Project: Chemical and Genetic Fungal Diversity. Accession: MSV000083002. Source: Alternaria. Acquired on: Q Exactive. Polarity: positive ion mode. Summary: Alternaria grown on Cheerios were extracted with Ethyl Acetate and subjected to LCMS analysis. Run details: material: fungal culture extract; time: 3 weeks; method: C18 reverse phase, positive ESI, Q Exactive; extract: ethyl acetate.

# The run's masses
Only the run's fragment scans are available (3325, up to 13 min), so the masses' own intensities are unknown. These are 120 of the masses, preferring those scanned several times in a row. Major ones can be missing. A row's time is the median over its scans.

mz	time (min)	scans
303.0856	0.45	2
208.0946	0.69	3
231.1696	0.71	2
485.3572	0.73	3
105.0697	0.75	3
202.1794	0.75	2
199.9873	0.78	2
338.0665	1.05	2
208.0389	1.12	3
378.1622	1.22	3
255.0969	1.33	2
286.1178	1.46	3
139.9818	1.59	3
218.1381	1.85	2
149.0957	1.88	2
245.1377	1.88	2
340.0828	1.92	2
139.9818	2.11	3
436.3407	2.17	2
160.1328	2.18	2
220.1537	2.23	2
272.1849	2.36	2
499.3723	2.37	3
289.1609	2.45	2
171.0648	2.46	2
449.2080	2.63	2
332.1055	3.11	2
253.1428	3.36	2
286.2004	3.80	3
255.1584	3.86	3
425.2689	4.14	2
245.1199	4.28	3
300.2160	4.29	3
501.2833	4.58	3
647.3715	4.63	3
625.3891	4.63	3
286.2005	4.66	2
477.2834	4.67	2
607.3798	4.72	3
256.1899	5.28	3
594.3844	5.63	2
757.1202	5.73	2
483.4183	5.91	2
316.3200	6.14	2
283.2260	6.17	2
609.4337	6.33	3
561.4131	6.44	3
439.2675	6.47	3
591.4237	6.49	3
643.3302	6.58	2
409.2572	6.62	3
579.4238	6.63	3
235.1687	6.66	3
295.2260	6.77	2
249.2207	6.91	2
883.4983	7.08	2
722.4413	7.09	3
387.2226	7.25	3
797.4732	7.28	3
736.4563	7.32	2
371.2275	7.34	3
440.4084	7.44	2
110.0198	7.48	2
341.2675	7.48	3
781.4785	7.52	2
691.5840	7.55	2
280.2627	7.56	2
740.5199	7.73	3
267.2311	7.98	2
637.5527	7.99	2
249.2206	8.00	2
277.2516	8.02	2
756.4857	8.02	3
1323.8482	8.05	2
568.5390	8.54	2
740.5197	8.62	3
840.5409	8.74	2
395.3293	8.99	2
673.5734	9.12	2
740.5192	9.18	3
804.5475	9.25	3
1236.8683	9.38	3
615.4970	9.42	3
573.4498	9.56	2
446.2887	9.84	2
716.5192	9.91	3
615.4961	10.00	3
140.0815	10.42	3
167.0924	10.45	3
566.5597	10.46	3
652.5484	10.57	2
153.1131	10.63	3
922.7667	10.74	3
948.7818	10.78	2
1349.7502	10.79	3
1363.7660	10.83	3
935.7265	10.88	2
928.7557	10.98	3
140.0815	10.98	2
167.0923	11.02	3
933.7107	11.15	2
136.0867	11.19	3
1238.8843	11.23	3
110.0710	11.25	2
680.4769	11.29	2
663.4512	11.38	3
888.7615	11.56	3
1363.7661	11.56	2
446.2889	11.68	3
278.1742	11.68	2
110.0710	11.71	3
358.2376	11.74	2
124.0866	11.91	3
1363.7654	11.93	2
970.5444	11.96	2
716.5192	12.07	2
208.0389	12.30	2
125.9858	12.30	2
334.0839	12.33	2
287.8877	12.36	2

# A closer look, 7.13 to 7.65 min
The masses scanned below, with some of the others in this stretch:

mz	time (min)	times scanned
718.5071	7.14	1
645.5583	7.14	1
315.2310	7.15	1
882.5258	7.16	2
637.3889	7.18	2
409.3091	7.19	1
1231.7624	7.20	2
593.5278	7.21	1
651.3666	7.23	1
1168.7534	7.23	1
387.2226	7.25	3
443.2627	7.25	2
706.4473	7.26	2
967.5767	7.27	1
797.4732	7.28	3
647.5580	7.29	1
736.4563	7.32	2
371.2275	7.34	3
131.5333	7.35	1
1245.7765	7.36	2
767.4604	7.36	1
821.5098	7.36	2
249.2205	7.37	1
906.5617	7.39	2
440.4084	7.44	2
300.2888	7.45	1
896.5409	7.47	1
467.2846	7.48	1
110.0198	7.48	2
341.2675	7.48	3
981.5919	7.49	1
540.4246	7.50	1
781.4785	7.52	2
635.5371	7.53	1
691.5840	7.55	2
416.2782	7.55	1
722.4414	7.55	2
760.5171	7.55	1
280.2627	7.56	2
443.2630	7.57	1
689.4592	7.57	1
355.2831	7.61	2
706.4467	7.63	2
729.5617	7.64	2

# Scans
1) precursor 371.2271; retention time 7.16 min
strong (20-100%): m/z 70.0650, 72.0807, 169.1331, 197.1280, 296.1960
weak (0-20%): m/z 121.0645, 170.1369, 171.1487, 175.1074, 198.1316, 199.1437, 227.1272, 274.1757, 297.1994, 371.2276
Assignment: Ion C17H31N4O5+, likely [M+H]+ of C17H30N4O5; structure open. Confidence 1.00.
Candidates for C17H30N4O5 [M+H]+, with the chance of each: CC(C)C(NC(=O)C1CCCN1)C(=O)NC(C(=O)NCC(=O)O)C(C)C (in silico) (22%) | none of these (78%)

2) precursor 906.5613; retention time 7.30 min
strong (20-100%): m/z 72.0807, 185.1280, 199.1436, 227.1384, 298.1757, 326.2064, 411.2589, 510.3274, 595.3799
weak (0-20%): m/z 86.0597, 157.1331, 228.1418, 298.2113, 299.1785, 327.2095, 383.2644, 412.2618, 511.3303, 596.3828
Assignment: By mass alone: 157.1331 C8H17N2O+, 86.0597 C4H8NO+, 72.0807 C4H10N+. Formula: undetermined. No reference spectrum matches.

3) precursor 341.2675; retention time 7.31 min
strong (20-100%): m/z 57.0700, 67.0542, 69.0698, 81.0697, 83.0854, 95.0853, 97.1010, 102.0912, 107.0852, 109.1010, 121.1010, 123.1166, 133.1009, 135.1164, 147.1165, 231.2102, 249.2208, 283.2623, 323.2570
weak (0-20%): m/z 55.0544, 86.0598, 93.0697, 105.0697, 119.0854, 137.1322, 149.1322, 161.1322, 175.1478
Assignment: Neutral losses: H2O to 323.2570. Ion C20H37O4+, likely [M+H]+ of C20H36O4; structure open. Confidence 0.77. Likely class: Glycerolipids.

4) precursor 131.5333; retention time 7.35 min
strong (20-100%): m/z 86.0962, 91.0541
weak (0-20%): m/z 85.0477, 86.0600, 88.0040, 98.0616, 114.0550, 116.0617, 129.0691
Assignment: Formula: undetermined. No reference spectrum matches.

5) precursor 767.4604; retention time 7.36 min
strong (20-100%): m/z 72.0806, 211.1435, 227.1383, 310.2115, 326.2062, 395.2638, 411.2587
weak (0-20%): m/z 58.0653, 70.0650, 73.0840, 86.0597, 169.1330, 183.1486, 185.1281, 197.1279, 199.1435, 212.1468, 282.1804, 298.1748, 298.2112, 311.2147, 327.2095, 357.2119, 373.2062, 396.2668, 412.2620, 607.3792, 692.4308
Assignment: By mass alone: 169.1330 C9H17N2O+, 86.0597 C4H8NO+, 72.0806 C4H10N+, 70.0650 C4H8N+, 58.0653 C3H8N+. Formula: undetermined. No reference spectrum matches.

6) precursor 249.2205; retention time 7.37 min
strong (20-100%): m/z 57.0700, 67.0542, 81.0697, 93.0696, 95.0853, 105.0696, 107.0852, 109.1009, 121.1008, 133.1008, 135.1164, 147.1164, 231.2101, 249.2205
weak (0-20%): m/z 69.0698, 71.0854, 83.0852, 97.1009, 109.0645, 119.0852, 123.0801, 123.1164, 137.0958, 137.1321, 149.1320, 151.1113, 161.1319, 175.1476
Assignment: Ion formula C17H29O+; adduct and structure open. Confidence 0.99.

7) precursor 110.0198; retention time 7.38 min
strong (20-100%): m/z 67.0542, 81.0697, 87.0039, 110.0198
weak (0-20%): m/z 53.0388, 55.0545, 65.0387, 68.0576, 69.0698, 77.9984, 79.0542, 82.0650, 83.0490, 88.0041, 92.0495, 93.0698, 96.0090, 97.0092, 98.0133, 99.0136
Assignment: Reads as inorganic or metal-containing ion. This scan alone may not settle the call. Confidence 0.89.

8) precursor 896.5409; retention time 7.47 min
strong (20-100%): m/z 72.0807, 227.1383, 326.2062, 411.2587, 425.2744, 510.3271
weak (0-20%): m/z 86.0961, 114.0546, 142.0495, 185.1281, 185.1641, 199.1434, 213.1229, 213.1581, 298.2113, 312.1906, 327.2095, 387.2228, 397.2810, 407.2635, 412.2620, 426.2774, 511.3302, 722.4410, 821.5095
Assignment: By mass alone: 142.0495 C6H8NO3+, 86.0961 C5H12N+, 72.0807 C4H10N+. Formula: undetermined. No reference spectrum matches.

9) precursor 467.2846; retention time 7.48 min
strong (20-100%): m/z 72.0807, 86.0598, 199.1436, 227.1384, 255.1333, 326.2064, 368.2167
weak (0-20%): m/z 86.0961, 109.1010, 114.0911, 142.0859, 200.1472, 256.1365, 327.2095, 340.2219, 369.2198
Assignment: By mass alone: 142.0859 C7H12NO2+, 114.0911 C6H12NO+, 109.1010 C8H13+, 86.0598 C4H8NO+, 72.0807 C4H10N+. Tentative formulas, best first: C23H39N4O6+, score 0.38. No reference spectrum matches.

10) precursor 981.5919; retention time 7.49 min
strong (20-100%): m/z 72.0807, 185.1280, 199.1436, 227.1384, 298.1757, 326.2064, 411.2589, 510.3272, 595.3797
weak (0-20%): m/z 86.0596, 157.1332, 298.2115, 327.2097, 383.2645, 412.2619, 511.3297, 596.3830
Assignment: By mass alone: 157.1332 C8H17N2O+, 86.0596 C4H8NO+, 72.0807 C4H10N+. Formula: undetermined. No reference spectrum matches.

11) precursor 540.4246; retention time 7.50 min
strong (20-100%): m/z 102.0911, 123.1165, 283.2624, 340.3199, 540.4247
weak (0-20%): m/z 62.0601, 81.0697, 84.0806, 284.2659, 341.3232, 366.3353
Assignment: Peaks explained: 340.3199 C21H42NO2+, 283.2624 C18H35O2+. Ion formula C31H58NO6+; adduct and structure open. Confidence 0.99.

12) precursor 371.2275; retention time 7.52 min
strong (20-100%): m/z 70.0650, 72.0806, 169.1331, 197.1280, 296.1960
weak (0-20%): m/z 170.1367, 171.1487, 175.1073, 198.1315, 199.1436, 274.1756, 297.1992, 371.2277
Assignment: Ion C17H31N4O5+, likely [M+H]+ of C17H30N4O5; structure open. Confidence 1.00.
Candidates for C17H30N4O5 [M+H]+, with the chance of each: CC(C)C(NC(=O)C1CCCN1)C(=O)NC(C(=O)NCC(=O)O)C(C)C (in silico) (22%) | none of these (78%)

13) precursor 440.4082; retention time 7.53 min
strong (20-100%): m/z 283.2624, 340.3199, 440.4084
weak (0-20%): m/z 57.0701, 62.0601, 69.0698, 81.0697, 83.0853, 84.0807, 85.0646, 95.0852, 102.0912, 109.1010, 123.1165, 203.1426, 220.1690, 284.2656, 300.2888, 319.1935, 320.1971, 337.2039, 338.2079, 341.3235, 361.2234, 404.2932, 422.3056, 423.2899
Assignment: Fragment formulas: 340.3199 C21H42NO2+, 283.2624 C18H35O2+. Ion C27H54NO3+, likely [M+H]+ of C27H53NO3; structure open. Confidence 0.94.
Candidates for C27H53NO3 [M+H]+, with the chance of each: CCCCCCCCCCCCCCCC(=O)OCCN1C(C)(C)CC(O)CC1(C)C (in silico) (20%) | none of these (80%)

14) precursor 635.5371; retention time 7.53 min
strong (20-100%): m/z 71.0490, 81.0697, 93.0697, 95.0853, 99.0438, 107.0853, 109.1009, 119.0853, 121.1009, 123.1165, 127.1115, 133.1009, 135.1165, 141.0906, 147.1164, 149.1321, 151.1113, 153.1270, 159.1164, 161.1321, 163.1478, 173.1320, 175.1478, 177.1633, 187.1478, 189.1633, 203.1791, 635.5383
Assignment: Peaks explained: 135.1165 C10H15+, 109.1009 C8H13+, 107.0853 C8H11+, 99.0438 C5H7O2+, 95.0853 C7H11+, 81.0697 C6H9+. Formula only (level 4): C43H70O3, [M+H]+.

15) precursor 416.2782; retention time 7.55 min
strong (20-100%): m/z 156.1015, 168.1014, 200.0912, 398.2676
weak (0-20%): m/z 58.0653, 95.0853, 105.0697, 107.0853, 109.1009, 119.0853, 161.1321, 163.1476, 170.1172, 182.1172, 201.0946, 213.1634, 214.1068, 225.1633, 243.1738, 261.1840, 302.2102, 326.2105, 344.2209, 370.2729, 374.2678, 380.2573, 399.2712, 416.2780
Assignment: Assigned product ions: 398.2676 C25H36NO3+, 200.0912 C9H14NO4+, 156.1015 C8H14NO2+. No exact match. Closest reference: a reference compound, CCC(C)c1c(O)c(C(=O)C2C3C(C)CC(C)CC3C=CC2C2(C)OC2C)c(O)n1C ([M+H]+ 430.2952), shifted by -14.0157 (-CH2). Ion C25H38NO4+, neutral C25H37NO4. Probably one CH2 fewer (demethylated form or lower homolog); the site is not known. The link is tentative.

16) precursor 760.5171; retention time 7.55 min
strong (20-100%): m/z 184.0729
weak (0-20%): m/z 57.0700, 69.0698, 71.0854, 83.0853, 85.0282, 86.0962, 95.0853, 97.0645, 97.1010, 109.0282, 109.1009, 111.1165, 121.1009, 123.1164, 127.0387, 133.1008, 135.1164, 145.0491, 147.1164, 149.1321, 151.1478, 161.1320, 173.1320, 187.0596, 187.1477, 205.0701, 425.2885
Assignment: By mass alone: 161.1320 C12H17+, 145.0491 C6H9O4+, 109.1009 C8H13+, 86.0962 C5H12N+, 69.0698 C5H9+. Formula: undetermined. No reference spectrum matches.

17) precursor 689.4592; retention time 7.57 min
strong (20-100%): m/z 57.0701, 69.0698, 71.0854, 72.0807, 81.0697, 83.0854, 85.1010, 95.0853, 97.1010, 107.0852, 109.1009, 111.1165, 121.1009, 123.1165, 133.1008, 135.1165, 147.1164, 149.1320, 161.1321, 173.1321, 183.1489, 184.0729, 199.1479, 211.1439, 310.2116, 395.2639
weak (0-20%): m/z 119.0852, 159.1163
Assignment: By mass alone: 109.1009 C8H13+, 95.0853 C7H11+, 81.0697 C6H9+, 72.0807 C4H10N+, 69.0698 C5H9+. Formula: undetermined. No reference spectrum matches.

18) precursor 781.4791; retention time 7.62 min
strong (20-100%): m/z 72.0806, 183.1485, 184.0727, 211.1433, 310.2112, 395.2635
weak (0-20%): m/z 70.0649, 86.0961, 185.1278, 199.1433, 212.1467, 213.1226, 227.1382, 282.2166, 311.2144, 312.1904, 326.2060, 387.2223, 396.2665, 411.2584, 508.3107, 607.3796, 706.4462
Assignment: Fragment formulas: 310.2112 C16H28N3O3+, 211.1433 C11H19N2O2+, 183.1485 C10H19N2O+, 72.0806 C4H10N+. Ion C37H65N8O10+, likely [M+H]+ of C37H64N8O10; structure open. Confidence 0.77.

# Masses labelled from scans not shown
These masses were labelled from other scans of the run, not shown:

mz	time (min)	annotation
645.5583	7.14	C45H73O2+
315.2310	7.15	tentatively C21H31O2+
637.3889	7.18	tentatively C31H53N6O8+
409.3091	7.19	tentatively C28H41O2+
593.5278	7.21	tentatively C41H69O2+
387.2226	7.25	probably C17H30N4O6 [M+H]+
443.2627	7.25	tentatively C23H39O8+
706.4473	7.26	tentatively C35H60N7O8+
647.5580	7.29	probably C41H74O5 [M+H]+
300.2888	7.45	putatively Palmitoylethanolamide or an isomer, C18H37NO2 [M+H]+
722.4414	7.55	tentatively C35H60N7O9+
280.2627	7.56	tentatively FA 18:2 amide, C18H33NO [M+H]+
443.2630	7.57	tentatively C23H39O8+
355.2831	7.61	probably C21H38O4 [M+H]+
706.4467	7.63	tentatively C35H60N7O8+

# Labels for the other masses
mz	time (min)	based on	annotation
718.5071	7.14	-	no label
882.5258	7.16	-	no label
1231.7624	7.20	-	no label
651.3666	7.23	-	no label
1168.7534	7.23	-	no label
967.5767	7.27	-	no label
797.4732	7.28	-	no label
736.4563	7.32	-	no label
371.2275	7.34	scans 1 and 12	probably C17H30N4O5 [M+H]+
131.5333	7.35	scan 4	no label
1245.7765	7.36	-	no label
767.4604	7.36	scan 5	no label
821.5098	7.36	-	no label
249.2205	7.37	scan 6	C17H29O+
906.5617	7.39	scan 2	no label
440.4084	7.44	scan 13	probably C27H53NO3 [M+H]+
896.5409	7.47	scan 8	no label
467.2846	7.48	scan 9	no label
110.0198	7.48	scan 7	probably an inorganic or metal-containing ion
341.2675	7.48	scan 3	probably C20H36O4 [M+H]+
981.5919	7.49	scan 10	no label
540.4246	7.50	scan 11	C31H58NO6+
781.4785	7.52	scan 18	probably C37H64N8O10 [M+H]+
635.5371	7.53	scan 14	probably C43H70O3 [M+H]+
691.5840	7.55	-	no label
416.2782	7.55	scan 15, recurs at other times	probably C25H37NO4 [M+H]+ (perhaps background, or a peak's tail)
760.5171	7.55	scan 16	no label
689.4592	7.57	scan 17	no label
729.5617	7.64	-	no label